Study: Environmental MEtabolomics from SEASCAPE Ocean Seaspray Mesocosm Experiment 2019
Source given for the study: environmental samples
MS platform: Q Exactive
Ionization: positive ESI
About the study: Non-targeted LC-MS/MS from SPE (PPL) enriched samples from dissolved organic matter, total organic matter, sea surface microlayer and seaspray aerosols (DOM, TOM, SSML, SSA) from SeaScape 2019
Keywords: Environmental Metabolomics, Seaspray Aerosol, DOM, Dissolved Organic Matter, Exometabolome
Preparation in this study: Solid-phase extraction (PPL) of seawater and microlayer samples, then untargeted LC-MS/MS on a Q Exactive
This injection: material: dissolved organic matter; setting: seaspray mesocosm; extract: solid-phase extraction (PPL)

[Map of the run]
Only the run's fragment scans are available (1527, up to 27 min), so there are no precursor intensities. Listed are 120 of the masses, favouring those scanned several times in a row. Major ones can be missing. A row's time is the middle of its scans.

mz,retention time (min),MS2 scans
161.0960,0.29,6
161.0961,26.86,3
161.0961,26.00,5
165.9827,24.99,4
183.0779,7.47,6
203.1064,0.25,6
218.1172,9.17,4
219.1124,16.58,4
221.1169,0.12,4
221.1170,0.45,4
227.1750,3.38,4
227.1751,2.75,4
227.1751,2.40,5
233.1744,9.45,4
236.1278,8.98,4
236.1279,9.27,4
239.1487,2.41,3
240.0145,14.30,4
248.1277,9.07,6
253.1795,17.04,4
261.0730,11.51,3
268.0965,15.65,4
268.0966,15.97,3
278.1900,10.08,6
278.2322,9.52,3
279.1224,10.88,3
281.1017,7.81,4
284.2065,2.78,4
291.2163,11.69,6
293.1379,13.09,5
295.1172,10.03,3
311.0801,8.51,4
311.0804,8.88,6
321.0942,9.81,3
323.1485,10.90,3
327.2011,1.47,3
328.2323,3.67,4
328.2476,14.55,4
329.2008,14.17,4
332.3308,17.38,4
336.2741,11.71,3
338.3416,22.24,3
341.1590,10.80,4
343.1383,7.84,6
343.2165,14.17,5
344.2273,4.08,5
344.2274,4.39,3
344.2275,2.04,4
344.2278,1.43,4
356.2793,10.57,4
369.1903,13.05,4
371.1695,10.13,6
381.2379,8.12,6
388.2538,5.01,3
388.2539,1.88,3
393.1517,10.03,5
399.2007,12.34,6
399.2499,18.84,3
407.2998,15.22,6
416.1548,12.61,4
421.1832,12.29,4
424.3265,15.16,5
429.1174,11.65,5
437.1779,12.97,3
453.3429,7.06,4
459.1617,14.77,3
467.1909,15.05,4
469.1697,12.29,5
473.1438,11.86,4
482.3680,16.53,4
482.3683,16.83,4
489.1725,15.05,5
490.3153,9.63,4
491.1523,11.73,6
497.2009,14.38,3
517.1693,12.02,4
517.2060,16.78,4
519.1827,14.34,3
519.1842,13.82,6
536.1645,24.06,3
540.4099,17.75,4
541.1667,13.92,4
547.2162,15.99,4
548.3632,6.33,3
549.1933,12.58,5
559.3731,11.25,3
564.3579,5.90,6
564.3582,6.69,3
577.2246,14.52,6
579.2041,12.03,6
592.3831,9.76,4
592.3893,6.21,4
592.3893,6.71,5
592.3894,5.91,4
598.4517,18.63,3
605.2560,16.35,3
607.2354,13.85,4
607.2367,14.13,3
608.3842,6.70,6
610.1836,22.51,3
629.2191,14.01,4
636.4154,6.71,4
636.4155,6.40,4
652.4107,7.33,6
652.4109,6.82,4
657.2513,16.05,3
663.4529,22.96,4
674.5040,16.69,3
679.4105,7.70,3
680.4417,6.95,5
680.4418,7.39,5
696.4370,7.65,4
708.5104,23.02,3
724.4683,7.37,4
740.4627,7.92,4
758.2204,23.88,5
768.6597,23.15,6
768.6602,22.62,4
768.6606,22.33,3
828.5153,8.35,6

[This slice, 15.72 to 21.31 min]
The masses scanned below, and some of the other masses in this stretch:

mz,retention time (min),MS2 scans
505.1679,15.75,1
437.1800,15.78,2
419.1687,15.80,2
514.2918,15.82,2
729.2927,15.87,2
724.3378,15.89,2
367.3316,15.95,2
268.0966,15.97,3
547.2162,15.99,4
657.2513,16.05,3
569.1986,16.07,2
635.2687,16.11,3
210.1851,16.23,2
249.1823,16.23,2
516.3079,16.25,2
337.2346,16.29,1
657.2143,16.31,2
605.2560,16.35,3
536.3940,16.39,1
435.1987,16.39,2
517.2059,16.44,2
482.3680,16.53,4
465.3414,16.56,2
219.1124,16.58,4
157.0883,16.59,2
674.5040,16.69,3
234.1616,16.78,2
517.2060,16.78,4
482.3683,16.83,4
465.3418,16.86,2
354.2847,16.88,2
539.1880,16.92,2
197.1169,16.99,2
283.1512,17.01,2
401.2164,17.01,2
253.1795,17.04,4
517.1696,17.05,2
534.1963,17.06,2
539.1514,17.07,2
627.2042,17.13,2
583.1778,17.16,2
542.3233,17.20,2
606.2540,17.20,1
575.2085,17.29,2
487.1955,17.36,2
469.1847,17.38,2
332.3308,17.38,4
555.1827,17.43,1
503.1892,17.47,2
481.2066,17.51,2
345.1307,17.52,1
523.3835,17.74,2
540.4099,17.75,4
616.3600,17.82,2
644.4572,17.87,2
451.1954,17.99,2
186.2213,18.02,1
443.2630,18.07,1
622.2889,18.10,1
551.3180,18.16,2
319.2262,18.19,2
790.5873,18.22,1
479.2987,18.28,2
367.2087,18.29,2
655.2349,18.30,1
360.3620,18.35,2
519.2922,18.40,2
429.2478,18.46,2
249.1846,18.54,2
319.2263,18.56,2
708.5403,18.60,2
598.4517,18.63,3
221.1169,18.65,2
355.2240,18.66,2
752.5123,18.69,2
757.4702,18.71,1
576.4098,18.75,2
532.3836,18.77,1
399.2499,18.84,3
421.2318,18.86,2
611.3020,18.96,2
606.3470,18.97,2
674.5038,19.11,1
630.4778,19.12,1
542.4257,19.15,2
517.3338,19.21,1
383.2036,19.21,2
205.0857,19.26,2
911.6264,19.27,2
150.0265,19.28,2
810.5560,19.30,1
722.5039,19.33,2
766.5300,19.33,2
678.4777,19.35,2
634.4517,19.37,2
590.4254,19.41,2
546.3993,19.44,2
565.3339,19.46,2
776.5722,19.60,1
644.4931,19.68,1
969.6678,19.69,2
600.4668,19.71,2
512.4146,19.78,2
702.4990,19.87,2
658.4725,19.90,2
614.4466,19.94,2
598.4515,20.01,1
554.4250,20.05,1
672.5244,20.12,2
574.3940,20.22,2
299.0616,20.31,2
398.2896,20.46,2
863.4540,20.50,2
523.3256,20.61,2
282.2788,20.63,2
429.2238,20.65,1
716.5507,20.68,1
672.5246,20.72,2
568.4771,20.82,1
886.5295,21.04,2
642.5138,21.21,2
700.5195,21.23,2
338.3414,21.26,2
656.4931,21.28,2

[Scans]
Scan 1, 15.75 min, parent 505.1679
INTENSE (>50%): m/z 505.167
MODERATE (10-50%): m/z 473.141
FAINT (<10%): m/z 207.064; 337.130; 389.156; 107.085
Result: Precursor loses CH4O to 473.141. Ion C23H30NaO11+, likely [M+Na]+ of C23H30O11; structure open. A better scan would help confirm this.

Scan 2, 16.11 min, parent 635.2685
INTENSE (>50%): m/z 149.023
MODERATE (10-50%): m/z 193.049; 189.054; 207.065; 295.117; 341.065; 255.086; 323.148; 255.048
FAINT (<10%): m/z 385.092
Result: Ion C32H43O13+, likely [M+H]+ of C32H42O13; structure open. This ion alone may not settle the call.

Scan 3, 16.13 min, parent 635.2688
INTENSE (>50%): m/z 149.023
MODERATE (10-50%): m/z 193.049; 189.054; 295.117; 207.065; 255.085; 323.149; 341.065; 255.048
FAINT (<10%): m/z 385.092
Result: Ion C32H43O13+, likely [M+H]+ of C32H42O13; structure open. This ion alone may not settle the call.

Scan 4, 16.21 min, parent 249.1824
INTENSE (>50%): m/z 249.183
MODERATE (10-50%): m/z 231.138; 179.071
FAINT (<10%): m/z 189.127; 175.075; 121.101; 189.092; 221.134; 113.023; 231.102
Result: Ion formula C14H26NaO2+; adduct and structure open. This ion alone may not settle the call.

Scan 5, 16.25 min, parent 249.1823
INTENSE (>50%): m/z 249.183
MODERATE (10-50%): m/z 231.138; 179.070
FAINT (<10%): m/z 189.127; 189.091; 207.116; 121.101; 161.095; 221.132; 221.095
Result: Ion formula C14H26NaO2+; adduct and structure open. This ion alone may not settle the call.

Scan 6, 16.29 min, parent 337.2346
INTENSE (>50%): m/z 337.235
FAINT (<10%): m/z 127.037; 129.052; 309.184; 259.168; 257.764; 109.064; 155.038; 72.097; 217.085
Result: Best ion formula, uncertain: C18H34NaO4+.
Candidates for C18H34O4 [M+Na]+, with the chance of each: Dibutyl sebacate, CCCCOC(=O)CCCCCCCCC(=O)OCCCC (13%) | something else (87%)

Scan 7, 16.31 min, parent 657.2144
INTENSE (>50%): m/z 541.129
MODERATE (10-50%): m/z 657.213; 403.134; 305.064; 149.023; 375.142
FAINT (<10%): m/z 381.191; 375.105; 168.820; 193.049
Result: Assigned ions: 541.129 C25H26NaO12+, 305.064 C15H13O7+, 149.023 C8H5O3+. Ion C31H38NaO14+, likely [M+Na]+ of C31H38O14; structure open.

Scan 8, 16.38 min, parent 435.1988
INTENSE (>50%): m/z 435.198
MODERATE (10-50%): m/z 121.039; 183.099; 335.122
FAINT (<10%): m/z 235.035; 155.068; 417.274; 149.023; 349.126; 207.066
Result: Ion C21H32NaO8+, likely [M+Na]+ of C21H32O8; structure open. Class: Benzene and substituted derivatives. A better scan would help confirm this.

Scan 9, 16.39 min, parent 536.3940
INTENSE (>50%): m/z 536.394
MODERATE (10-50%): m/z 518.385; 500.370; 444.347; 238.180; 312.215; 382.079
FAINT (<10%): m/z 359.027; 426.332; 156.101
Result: Assigned ions: 444.347 C28H46NO3+, 312.215 C17H30NO4+, 238.180 C14H24NO2+, 156.101 C8H14NO2+. Best ion formula, uncertain: C31H54NO6+.

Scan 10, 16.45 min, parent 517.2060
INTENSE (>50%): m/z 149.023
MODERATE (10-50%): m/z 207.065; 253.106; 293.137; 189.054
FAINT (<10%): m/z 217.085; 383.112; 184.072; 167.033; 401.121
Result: Fragment formulas: 293.137 C16H21O5+, 253.106 C13H17O5+, 207.065 C11H11O4+, 149.023 C8H5O3+. Ion C27H33O10+, likely [M+H]+ of C27H32O10; structure open.

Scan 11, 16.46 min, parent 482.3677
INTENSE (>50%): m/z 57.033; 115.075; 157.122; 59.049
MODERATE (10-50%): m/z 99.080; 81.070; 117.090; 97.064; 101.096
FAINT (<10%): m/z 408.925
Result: Assigned product ions: 157.122 C9H17O2+, 115.075 C6H11O2+, 57.033 C3H5O+. Ion C24H52NO8+, likely [M+NH4]+ of C24H48O8; structure open.
Candidates for C24H48O8 [M+NH4]+, with the chance of each: C=CCOCC(C)OCC(C)OCC(C)OCC(C)OCC(C)OCC(C)OCC(C)O (in silico) (22%) | something else (78%)

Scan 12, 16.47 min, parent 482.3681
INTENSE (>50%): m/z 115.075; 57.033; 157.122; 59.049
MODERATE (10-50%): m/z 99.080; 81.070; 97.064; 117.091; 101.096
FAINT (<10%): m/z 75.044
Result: Assigned ions: 115.075 C6H11O2+, 57.033 C3H5O+. Ion C24H52NO8+, likely [M+NH4]+ of C24H48O8; structure open. Class: Organooxygen compounds.
Candidates for C24H48O8 [M+NH4]+, with the chance of each: C=CCOCC(C)OCC(C)OCC(C)OCC(C)OCC(C)OCC(C)OCC(C)O (in silico) (22%) | something else (78%)

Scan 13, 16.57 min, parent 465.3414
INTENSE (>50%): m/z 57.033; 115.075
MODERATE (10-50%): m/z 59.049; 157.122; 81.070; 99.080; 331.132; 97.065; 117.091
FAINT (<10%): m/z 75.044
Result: Appears at about the same time as scan 11, and together they fit one molecule, C24H48O8, as [M+NH4]+ there and [M+H]+ here. The ion is then C24H49O8+.
Candidates, with the chance of each: C=CCOCC(C)OCC(C)OCC(C)OCC(C)OCC(C)OCC(C)OCC(C)O as [M+H]+ (in silico) (16%) | PPG (8), CC(O)COC(C)COC(C)COC(C)COC(C)COC(C)COC(C)COC(C)CO as [M+H-H2O]+ (10%) | something else (74%)

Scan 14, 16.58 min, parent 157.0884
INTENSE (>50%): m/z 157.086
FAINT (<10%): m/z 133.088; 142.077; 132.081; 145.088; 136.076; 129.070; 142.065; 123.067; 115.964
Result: Fragments with one fitting formula: 142.065 C10H8N+, 129.070 C10H9+.

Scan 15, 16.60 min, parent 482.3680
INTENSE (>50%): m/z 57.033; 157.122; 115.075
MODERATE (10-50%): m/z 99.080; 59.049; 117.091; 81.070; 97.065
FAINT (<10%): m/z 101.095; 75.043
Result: Fragments: 157.122 C9H17O2+, 115.075 C6H11O2+, 99.080 C6H11O+, 57.033 C3H5O+. Ion C24H52NO8+, likely [M+NH4]+ of C24H48O8; structure open. Class: Organooxygen compounds.
Candidates for C24H48O8 [M+NH4]+, with the chance of each: C=CCOCC(C)OCC(C)OCC(C)OCC(C)OCC(C)OCC(C)OCC(C)O (in silico) (22%) | something else (78%)

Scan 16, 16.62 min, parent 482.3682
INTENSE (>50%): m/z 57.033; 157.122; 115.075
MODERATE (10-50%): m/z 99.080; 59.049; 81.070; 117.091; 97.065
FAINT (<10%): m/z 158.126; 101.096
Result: Fragments: 157.122 C9H17O2+, 115.075 C6H11O2+, 57.033 C3H5O+. Ion C24H52NO8+, likely [M+NH4]+ of C24H48O8; structure open.
Candidates for C24H48O8 [M+NH4]+, with the chance of each: C=CCOCC(C)OCC(C)OCC(C)OCC(C)OCC(C)OCC(C)OCC(C)O (in silico) (22%) | something else (78%)

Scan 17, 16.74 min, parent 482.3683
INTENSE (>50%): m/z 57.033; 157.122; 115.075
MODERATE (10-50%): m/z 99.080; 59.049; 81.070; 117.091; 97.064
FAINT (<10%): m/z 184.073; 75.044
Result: Assigned product ions: 157.122 C9H17O2+, 57.033 C3H5O+. Ion C24H52NO8+, likely [M+NH4]+ of C24H48O8; structure open. Class: Organooxygen compounds.
Candidates for C24H48O8 [M+NH4]+, with the chance of each: C=CCOCC(C)OCC(C)OCC(C)OCC(C)OCC(C)OCC(C)OCC(C)O (in silico) (22%) | something else (78%)

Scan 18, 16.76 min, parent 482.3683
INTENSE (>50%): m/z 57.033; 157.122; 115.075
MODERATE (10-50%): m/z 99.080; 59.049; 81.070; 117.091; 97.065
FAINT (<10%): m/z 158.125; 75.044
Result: Ion C24H52NO8+, likely [M+NH4]+ of C24H48O8; structure open. Class: Organooxygen compounds.
Candidates for C24H48O8 [M+NH4]+, with the chance of each: C=CCOCC(C)OCC(C)OCC(C)OCC(C)OCC(C)OCC(C)OCC(C)O (in silico) (22%) | something else (78%)

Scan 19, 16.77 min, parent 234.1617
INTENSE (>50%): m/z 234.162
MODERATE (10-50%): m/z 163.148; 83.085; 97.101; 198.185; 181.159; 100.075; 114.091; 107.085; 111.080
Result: Precursor loses HCl to 198.185. Assigned product ions: 97.101 C7H13+, 83.085 C6H11+. Best ion formula, uncertain: C12H25ClNO+.

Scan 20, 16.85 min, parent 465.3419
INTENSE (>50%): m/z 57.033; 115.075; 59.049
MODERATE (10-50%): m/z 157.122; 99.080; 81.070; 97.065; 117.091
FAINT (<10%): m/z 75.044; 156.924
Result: Appears at about the same time as scan 17, and the two masses fit one molecule, C24H48O8, as [M+NH4]+ there and [M+H]+ here. The ion is then C24H49O8+.
Candidates, with the chance of each: C=CCOCC(C)OCC(C)OCC(C)OCC(C)OCC(C)OCC(C)OCC(C)O as [M+H]+ (in silico) (16%) | PPG (8), CC(O)COC(C)COC(C)COC(C)COC(C)COC(C)COC(C)COC(C)CO as [M+H-H2O]+ (10%) | something else (74%)

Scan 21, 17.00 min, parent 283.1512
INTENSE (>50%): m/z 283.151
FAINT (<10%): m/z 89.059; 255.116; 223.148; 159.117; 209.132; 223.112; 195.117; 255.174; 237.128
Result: Fragments with one fitting formula: 89.059 C4H9O2+. Possible markers: 89.059 (polyethylene glycol unit).

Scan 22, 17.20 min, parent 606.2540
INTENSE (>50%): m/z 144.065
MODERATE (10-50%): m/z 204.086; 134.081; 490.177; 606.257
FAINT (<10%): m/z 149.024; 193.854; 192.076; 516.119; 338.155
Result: Best ion formula, uncertain: C30H40NO12+. This ion alone may not settle the call.

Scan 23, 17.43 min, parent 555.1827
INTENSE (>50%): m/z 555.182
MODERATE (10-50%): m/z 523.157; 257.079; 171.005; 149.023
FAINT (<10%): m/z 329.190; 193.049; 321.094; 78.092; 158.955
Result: Precursor loses CH4O to 523.157. Ion C27H32NaO11+, likely [M+Na]+ of C27H32O11; structure open.

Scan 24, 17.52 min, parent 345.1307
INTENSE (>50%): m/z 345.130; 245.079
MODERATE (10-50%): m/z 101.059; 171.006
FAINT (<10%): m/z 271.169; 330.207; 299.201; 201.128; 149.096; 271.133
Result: Ion C17H22NaO6+, likely [M+Na]+ of C17H22O6; structure open. Class: Benzene and substituted derivatives. A better scan would help confirm this.

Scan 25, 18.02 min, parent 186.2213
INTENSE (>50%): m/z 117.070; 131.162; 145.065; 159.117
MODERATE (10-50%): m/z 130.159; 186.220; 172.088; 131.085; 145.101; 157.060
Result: Precursor loses C4H8 to 130.159. Best ion formula, uncertain: C12H28N+. Much of the strong signal is not assigned to this ion.

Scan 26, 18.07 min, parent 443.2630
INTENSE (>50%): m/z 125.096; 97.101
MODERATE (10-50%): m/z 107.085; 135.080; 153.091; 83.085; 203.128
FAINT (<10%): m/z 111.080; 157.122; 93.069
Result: Fragments: 125.096 C8H13O+, 107.085 C8H11+, 97.101 C7H13+. Ion C23H39O8+, likely [M+H]+ of C23H38O8; structure open.

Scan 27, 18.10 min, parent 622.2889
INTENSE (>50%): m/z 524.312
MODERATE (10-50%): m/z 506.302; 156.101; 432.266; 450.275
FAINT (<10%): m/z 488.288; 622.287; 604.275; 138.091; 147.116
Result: Precursor loses H3PO4 to 524.312. Fragments with one fitting formula: 156.101 C8H14NO2+.

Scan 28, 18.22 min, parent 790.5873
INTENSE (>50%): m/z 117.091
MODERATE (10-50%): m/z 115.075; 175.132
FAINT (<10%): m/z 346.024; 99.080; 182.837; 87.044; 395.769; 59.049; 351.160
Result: Peaks explained: 117.091 C6H13O2+, 115.075 C6H11O2+. Likely CC(O)COC(C)COC(C)COC(C)COC(C)COC(C)COC(C)COC(C)COC(C)COC(C)COC(C)COC(C)COC(C)CO (C39H80O14, [M+NH4]+). Class: Organooxygen compounds.
Candidates for C39H80O14 [M+NH4]+, with the chance of each: CC(O)COC(C)COC(C)COC(C)COC(C)COC(C)COC(C)COC(C)COC(C)COC(C)COC(C)COC(C)COC(C)CO (73%) | something else (27%)

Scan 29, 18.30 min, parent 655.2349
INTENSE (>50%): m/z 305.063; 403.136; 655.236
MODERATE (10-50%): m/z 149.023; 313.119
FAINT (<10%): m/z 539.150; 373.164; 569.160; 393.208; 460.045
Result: Ion C32H40NaO13+, likely [M+Na]+ of C32H40O13; structure open. A better scan would help confirm this.

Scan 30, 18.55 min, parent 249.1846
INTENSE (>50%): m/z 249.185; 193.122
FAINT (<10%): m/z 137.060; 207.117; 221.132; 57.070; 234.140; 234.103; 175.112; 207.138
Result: Precursor loses C4H8 to 193.122. Peaks explained: 193.122 C12H17O2+, 137.060 C8H9O2+. Likely 3',5'-Bis(tert-butyl)-4'-hydroxyacetophenone, CC(=O)c1cc(C(C)(C)C)c(O)c(C(C)(C)C)c1 (C16H24O2, [M+H]+).
Candidates for C16H24O2 [M+H]+, with the chance of each: 3',5'-Bis(tert-butyl)-4'-hydroxyacetophenone, CC(=O)c1cc(C(C)(C)C)c(O)c(C(C)(C)C)c1 (84%) | 1-(3,5-dibutyl-4-hydroxyphenyl)ethanone, CCCCc1cc(C(C)=O)cc(CCCC)c1O (4%) | something else (12%)

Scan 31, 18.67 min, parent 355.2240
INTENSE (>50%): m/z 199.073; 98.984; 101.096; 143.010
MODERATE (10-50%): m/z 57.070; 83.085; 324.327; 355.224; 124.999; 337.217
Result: Ion C16H36O6P+, likely [M+H]+ of C16H35O6P; structure open. A better scan would help confirm this.
Candidates for C16H35O6P [M+H]+, with the chance of each: CCCCOCCOP(=O)(OCCCC)OCCOCCCC (in silico) (15%) | something else (85%)

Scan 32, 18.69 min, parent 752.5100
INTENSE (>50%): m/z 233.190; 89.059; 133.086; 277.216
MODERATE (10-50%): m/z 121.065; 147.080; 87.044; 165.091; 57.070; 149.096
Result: Fragments with one fitting formula: 165.091 C10H13O2+, 133.086 C6H13O3+, 121.065 C8H9O+, 89.059 C4H9O2+, 87.044 C4H7O2+. Possible markers: 133.086 (polyethylene glycol unit), 89.059 (polyethylene glycol unit).

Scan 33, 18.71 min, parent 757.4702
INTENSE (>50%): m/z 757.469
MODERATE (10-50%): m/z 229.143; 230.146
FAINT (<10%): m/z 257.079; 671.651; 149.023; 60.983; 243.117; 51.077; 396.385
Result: Ion formula C38H70NaO13+; adduct and structure open. This ion alone may not settle the call.

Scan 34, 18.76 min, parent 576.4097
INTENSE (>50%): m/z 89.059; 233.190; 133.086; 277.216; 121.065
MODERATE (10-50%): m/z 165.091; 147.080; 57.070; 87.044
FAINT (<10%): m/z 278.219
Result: Fragments: 233.190 C16H25O+, 89.059 C4H9O2+. [M+NH4]+ of C30H54O9; best candidate, uncertain: Anapoe-X-114, CC(C)(C)CC(C)(C)c1ccc(OCCOCCOCCOCCOCCOCCOCCOCCO)cc1.
Candidates for C30H54O9 [M+NH4]+, with the chance of each: Anapoe-X-114, CC(C)(C)CC(C)(C)c1ccc(OCCOCCOCCOCCOCCOCCOCCOCCO)cc1 (51%) | CCCCCCCCc1ccc(OCCOCCOCCOCCOCCOCCOCCOCCO)cc1 (11%) | something else (38%)

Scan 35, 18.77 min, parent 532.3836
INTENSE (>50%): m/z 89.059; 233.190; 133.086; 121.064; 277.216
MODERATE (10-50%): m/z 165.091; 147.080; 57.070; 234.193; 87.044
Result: Assigned product ions: 277.216 C18H29O2+, 233.190 C16H25O+, 121.064 C8H9O+. Likely CC(C)(C)CC(C)(C)c1ccc(OCCOCCOCCOCCOCCOCCOCCO)cc1 (C28H50O8, [M+NH4]+). Class: Benzene and substituted derivatives.
Candidates for C28H50O8 [M+NH4]+, with the chance of each: CC(C)(C)CC(C)(C)c1ccc(OCCOCCOCCOCCOCCOCCOCCO)cc1 (77%) | something else (23%)

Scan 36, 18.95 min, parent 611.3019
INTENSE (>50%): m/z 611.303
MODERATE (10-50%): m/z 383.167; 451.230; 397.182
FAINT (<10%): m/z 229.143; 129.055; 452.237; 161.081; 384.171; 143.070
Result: Assigned ions: 451.230 C22H36NaO8+, 397.182 C18H30NaO8+, 383.167 C17H28NaO8+. Ion C29H48NaO12+, likely [M+Na]+ of C29H48O12; structure open.

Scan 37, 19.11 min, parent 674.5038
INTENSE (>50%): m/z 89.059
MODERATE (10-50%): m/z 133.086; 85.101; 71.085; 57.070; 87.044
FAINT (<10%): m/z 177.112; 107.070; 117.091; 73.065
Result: Assigned product ions: 133.086 C6H13O3+, 89.059 C4H9O2+, 87.044 C4H7O2+, 85.101 C6H13+, 71.085 C5H11+, 57.070 C4H9+. Tentatively CCCCCCCCCCCOCCOCCOCCOCCOCCOCCOCCOCCOCCOCCOCCO or a related isomer (C33H68O12, [M+NH4]+). Class: Organooxygen compounds.

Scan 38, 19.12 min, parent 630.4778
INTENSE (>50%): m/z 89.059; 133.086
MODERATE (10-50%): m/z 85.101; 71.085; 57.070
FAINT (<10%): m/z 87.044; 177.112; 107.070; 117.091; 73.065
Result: Fragments: 133.086 C6H13O3+, 89.059 C4H9O2+, 85.101 C6H13+, 71.085 C5H11+. Tentatively CCCCCCCCCCCOCCOCCOCCOCCOCCOCCOCCOCCOCCOCCO or a related isomer (C31H64O11, [M+NH4]+). Class: Organooxygen compounds.

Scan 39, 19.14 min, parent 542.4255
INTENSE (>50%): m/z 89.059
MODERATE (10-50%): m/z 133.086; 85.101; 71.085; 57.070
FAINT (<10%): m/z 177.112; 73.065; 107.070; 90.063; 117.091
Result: Fragment formulas: 133.086 C6H13O3+, 89.059 C4H9O2+. Tentatively CCCCCCCCCCCOCCOCCOCCOCCOCCOCCOCCOCCO or a related isomer (C27H56O9, [M+NH4]+).

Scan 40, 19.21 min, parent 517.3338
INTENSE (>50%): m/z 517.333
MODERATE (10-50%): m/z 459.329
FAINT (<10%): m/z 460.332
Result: Best ion formula, uncertain: C25H50NaO9+. Class: Carboxylic acids and derivatives.

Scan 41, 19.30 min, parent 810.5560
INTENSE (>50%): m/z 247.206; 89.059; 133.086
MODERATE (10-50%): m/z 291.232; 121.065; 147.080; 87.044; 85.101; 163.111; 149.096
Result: Peaks explained: 247.206 C17H27O+, 133.086 C6H13O3+, 89.059 C4H9O2+. Tentatively CCCCCCCCCc1ccc(OCCOCCOCCOCCOCCOCCOCCOCCOCCOCCOCCOCCOCCO)cc1 or a related isomer (C41H76O14, [M+NH4]+).
Candidates for C41H76O14 [M+NH4]+, with the chance of each: CCCCCCCCCc1ccc(OCCOCCOCCOCCOCCOCCOCCOCCOCCOCCOCCOCCOCCO)cc1 (23%) | CCCCCCC(C)(C)c1ccc(OCCOCCOCCOCCOCCOCCOCCOCCOCCOCCOCCOCCOCCO)cc1 (5%) | CCC(C)CCC(CC)c1ccc(OCCOCCOCCOCCOCCOCCOCCOCCOCCOCCOCCOCCOCCO)cc1 (5%) | CCCCCC(C)(CC)c1ccc(OCCOCCOCCOCCOCCOCCOCCOCCOCCOCCOCCOCCOCCO)cc1 (3%) | something else (64%)

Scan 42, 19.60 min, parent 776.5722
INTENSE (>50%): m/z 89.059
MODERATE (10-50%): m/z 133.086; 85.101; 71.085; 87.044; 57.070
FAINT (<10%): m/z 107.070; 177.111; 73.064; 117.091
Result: Fragment formulas: 133.086 C6H13O3+, 89.059 C4H9O2+, 87.044 C4H7O2+, 85.101 C6H13+, 71.085 C5H11+, 57.070 C4H9+. Ion C38H82NO14+, likely [M+NH4]+ of C38H78O14; structure open. Class: Organooxygen compounds.
Candidates for C38H78O14 [M+NH4]+, with the chance of each: CCCCCCCCCCCCOCCOCCOCCOCCOCCOCCOCCOCCOCCOCCOCCOCCOCCO (47%) | something else (53%)

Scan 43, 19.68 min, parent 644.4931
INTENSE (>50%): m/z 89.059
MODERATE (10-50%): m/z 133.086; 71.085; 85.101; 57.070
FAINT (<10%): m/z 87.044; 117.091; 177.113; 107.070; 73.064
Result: Fragments: 133.086 C6H13O3+, 89.059 C4H9O2+. Tentatively CCCCCCCCCCCCOCCOCCOCCOCCOCCOCCOCCOCCOCCOCCO or a related isomer (C32H66O11, [M+NH4]+). Class: Organooxygen compounds.
Candidates for C32H66O11 [M+NH4]+, with the chance of each: CCCCCCCCCCCCOCCOCCOCCOCCOCCOCCOCCOCCOCCOCCO (49%) | something else (51%)

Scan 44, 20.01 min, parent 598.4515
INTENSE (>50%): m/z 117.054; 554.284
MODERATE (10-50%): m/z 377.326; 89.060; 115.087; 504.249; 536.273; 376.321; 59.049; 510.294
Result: Fragment formulas: 377.326 C21H45O5+, 117.054 C5H9O3+, 89.060 C4H9O2+, 59.049 C3H7O+. Best ion formula, uncertain: C30H64NO10+.

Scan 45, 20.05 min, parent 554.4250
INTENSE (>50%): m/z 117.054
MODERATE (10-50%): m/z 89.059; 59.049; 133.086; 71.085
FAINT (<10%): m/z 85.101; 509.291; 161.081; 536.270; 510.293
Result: Tentatively CCCCCCCCCCCCCOCCOCCOCCOCCOCCOCCOCC(=O)OC or a related isomer (C28H56O9, [M+NH4]+). Class: Carboxylic acids and derivatives.
Candidates for C28H56O9 [M+NH4]+, with the chance of each: CCCCCCCCCCCCCOCCOCCOCCOCCOCCOCCOCC(=O)OC (41%) | CCCCCCCCCCCCOCCOCCOCCOCCOCCOCCOCCC(=O)OC (5%) | something else (54%)

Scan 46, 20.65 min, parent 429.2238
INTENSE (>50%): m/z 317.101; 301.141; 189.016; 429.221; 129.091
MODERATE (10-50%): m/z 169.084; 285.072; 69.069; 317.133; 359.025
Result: Peaks explained: 301.141 C16H22NaO4+, 285.072 C14H14NaO5+, 189.016 C8H6NaO4+, 169.084 C7H14NaO3+, 129.091 C7H13O2+, 69.069 C5H9+. Ion C23H34NaO6+, likely [M+Na]+ of C23H34O6; structure open.

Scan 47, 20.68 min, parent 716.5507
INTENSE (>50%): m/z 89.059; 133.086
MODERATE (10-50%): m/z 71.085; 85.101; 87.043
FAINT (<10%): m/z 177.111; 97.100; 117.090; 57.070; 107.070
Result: Assigned ions: 133.086 C6H13O3+, 89.059 C4H9O2+, 71.085 C5H11+. Tentatively CCCCCCCCCCCCCCOCCOCCOCCOCCOCCOCCOCCOCCOCCOCCOCCO or a related isomer (C36H74O12, [M+NH4]+). Class: Organooxygen compounds.

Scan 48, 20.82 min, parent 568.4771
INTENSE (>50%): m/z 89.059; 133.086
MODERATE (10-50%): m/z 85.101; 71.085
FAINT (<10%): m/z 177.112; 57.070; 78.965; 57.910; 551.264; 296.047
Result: Tentatively CCCCCCCCCCCCCCCCOCCOCCOCCOCCOCCOCCOCCO or a related isomer (C30H62O8, [M+NH4]+). Class: Organooxygen compounds.

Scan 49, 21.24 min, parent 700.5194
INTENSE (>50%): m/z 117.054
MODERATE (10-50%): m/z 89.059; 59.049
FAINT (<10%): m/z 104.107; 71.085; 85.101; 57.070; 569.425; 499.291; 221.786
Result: Fragments with one fitting formula: 117.054 C5H9O3+, 104.107 C5H14NO+, 89.059 C4H9O2+, 71.085 C5H11+, 59.049 C3H7O+. Possible markers: 89.059 (polyethylene glycol unit). Ranked ion formulas (unconfirmed): C35H74NO12+ 0.37.

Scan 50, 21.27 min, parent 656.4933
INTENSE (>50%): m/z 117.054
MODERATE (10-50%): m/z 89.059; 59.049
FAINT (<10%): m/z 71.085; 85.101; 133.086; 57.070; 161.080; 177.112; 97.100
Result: Best ion formula, uncertain: C33H70NO11+. This spectrum alone may not be enough to confirm it.

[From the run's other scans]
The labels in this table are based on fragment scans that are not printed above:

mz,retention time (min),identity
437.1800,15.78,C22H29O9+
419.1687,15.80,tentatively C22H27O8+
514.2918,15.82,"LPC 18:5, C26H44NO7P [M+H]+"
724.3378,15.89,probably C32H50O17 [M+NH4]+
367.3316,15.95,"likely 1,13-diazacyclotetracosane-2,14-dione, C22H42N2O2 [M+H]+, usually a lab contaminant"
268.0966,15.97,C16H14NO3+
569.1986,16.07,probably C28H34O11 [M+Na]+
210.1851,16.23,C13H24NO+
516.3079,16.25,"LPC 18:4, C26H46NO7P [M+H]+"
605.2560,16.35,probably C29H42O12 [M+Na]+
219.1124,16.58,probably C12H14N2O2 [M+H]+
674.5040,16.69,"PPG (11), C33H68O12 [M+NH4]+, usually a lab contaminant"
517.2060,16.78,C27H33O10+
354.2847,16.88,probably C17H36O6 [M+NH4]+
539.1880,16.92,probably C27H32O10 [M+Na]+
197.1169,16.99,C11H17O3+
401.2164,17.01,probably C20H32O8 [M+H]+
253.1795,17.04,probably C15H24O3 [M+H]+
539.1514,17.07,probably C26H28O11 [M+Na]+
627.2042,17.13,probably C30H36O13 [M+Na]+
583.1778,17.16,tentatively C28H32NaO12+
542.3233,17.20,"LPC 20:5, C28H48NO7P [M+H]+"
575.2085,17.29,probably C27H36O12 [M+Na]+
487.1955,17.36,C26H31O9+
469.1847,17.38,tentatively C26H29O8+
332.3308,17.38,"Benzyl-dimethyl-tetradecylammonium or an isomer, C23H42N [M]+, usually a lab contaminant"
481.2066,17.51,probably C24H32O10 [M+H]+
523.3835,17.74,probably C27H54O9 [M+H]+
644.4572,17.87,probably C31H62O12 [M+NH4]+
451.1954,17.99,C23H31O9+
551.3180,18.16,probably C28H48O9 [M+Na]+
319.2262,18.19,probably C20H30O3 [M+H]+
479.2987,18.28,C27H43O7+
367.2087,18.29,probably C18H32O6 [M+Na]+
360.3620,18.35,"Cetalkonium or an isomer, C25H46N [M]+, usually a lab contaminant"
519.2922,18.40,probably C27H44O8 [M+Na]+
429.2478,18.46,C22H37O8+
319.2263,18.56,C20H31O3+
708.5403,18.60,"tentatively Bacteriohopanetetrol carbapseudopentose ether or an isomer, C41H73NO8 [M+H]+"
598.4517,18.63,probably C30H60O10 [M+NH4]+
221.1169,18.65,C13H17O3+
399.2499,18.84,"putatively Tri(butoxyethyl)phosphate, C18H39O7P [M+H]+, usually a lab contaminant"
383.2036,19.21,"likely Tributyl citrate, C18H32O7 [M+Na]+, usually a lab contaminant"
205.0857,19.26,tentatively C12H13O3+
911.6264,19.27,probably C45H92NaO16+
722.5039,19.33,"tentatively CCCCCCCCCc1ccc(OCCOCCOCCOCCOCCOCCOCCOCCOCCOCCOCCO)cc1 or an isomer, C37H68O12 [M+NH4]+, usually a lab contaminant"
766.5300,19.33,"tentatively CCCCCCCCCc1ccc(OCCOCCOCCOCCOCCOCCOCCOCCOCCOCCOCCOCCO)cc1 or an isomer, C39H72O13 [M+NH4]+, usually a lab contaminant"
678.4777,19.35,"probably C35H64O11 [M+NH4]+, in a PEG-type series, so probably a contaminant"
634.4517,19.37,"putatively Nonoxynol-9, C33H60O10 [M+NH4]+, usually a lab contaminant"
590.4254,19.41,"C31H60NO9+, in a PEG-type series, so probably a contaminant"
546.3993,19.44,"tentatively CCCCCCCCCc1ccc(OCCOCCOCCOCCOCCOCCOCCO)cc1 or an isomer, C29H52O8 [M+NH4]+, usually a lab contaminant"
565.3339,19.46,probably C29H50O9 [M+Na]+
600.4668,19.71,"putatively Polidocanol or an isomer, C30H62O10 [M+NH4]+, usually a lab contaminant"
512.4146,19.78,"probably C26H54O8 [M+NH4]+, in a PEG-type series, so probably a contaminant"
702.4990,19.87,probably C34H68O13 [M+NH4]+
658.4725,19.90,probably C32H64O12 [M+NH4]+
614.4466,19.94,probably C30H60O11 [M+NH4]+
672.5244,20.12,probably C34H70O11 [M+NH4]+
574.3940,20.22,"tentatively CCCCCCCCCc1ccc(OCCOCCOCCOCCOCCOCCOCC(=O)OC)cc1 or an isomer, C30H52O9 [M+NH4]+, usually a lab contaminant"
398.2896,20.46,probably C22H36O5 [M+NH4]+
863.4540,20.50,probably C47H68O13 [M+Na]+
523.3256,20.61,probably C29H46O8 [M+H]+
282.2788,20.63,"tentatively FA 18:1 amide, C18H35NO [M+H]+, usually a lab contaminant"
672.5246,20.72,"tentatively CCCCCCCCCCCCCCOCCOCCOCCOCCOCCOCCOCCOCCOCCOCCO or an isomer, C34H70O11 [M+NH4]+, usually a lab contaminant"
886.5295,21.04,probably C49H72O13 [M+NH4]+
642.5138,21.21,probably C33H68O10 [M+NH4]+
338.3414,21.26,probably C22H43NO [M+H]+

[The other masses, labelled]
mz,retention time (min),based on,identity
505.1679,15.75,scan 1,probably C23H30O11 [M+Na]+
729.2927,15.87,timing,probably [M+Na]+ of the molecule that gives 724.3378 (C32H50O17)
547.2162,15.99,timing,probably [M+H]+ of the molecule that gives 569.1986 (C28H34O11)
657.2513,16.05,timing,probably [M+Na]+ of the molecule that gives 635.2687 (C32H42O13)
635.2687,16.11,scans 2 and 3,probably C32H42O13 [M+H]+
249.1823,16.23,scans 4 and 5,probably C14H26NaO2+
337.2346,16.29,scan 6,tentatively C18H34NaO4+
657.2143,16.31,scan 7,probably C31H38O14 [M+Na]+
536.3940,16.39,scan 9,tentatively C31H54NO6+
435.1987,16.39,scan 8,probably C21H32O8 [M+Na]+
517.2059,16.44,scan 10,probably C27H32O10 [M+H]+
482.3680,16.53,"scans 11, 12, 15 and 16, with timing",probably [M+NH4]+ of the molecule that gives 465.3414 (C24H48O8)
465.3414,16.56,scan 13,probably C24H48O8 [M+H]+
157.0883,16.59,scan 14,unlabelled
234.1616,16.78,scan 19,tentatively C12H25ClNO+
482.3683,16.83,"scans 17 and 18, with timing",probably [M+NH4]+ of the molecule that gives 465.3418 (C24H48O8)
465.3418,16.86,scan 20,probably C24H48O8 [M+H]+
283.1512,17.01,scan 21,unlabelled
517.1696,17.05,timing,probably [M+H]+ of the molecule that gives 539.1514 (C26H28O11)
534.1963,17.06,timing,probably [M+NH4]+ of the molecule that gives 539.1514 (C26H28O11)
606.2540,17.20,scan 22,tentatively C30H40NO12+
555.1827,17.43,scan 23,probably C27H32O11 [M+Na]+
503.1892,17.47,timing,probably [M+Na]+ of the molecule that gives 481.2066 (C24H32O10)
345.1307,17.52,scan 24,probably C17H22O6 [M+Na]+
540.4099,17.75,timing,probably [M+NH4]+ of the molecule that gives 523.3835 (C27H54O9)
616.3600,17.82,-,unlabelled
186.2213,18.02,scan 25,tentatively C12H28N+ (the spectrum may be mixed)
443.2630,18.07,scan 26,probably C23H38O8 [M+H]+
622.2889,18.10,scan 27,unlabelled
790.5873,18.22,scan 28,"likely CC(O)COC(C)COC(C)COC(C)COC(C)COC(C)COC(C)COC(C)COC(C)COC(C)COC(C)COC(C)COC(C)CO, C39H80O14 [M+NH4]+, usually a lab contaminant"
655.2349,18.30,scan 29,probably C32H40O13 [M+Na]+
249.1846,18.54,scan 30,"likely 3',5'-Bis(tert-butyl)-4'-hydroxyacetophenone, C16H24O2 [M+H]+, usually a lab contaminant"
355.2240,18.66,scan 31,probably C16H35O6P [M+H]+
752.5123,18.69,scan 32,unlabelled
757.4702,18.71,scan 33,probably C38H70NaO13+
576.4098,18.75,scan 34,"tentatively Anapoe-X-114, C30H54O9 [M+NH4]+, usually a lab contaminant"
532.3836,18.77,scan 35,"likely CC(C)(C)CC(C)(C)c1ccc(OCCOCCOCCOCCOCCOCCOCCO)cc1, C28H50O8 [M+NH4]+, usually a lab contaminant"
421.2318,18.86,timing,"probably [M+Na]+ of the molecule that gives 399.2499 (putatively Tri(butoxyethyl)phosphate), usually a lab contaminant"
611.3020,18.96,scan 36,probably C29H48O12 [M+Na]+
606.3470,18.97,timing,probably [M+NH4]+ of the molecule that gives 611.3020 (C29H48O12)
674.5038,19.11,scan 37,"tentatively CCCCCCCCCCCOCCOCCOCCOCCOCCOCCOCCOCCOCCOCCOCCO or an isomer, C33H68O12 [M+NH4]+, usually a lab contaminant"
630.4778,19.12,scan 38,"tentatively CCCCCCCCCCCOCCOCCOCCOCCOCCOCCOCCOCCOCCOCCO or an isomer, C31H64O11 [M+NH4]+, usually a lab contaminant"
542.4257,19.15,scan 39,"tentatively CCCCCCCCCCCOCCOCCOCCOCCOCCOCCOCCOCCO or an isomer, C27H56O9 [M+NH4]+, usually a lab contaminant"
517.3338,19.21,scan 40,tentatively C25H50NaO9+
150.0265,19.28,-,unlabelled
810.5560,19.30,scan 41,"tentatively CCCCCCCCCc1ccc(OCCOCCOCCOCCOCCOCCOCCOCCOCCOCCOCCOCCOCCO)cc1 or an isomer, C41H76O14 [M+NH4]+, usually a lab contaminant"
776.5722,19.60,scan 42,"probably C38H78O14 [M+NH4]+, in a PEG-type series, so probably a contaminant"
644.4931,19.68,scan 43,"tentatively CCCCCCCCCCCCOCCOCCOCCOCCOCCOCCOCCOCCOCCOCCO or an isomer, C32H66O11 [M+NH4]+, usually a lab contaminant"
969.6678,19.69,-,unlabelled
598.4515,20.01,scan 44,tentatively C30H64NO10+
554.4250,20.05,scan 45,"tentatively CCCCCCCCCCCCCOCCOCCOCCOCCOCCOCCOCC(=O)OC or an isomer, C28H56O9 [M+NH4]+, usually a lab contaminant"
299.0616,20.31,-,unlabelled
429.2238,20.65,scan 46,probably C23H34O6 [M+Na]+
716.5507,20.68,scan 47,"tentatively CCCCCCCCCCCCCCOCCOCCOCCOCCOCCOCCOCCOCCOCCOCCOCCO or an isomer, C36H74O12 [M+NH4]+, usually a lab contaminant"
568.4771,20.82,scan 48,"tentatively CCCCCCCCCCCCCCCCOCCOCCOCCOCCOCCOCCOCCO or an isomer, C30H62O8 [M+NH4]+, usually a lab contaminant"
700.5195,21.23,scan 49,unlabelled
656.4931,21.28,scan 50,tentatively C33H70NO11+

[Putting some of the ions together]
- At 15.89 min, 2 masses probably come from one molecule, C32H50O17: 724.3378 [M+NH4]+ and 729.2927 [M+Na]+.
- At 16.07 min, 2 masses probably come from one molecule, C28H34O11: 569.1986 [M+Na]+ and 547.2162 [M+H]+.
- At 16.11 min, 2 masses probably come from one molecule, C32H42O13: 635.2687 [M+H]+ and 657.2513 [M+Na]+.
- At 16.56 min, 2 masses probably come from one molecule, C24H48O8: 465.3414 [M+H]+ and 482.3680 [M+NH4]+.
- At 16.86 min, 2 masses probably come from one molecule, C24H48O8: 465.3418 [M+H]+ and 482.3683 [M+NH4]+.
- At 17.07 min, 3 masses probably come from one molecule, C26H28O11: 539.1514 [M+Na]+, 517.1696 [M+H]+ and 534.1963 [M+NH4]+.
- At 17.51 min, 2 masses probably come from one molecule, C24H32O10: 481.2066 [M+H]+ and 503.1892 [M+Na]+.
- At 17.74 min, 2 masses probably come from one molecule, C27H54O9: 523.3835 [M+H]+ and 540.4099 [M+NH4]+.
- At 18.84 min, 2 masses probably come from one molecule, putatively Tri(butoxyethyl)phosphate (C18H39O7P), usually a lab contaminant: 399.2499 [M+H]+ and 421.2318 [M+Na]+.
- At 18.96 min, 2 masses probably come from one molecule, C29H48O12: 611.3020 [M+Na]+ and 606.3470 [M+NH4]+.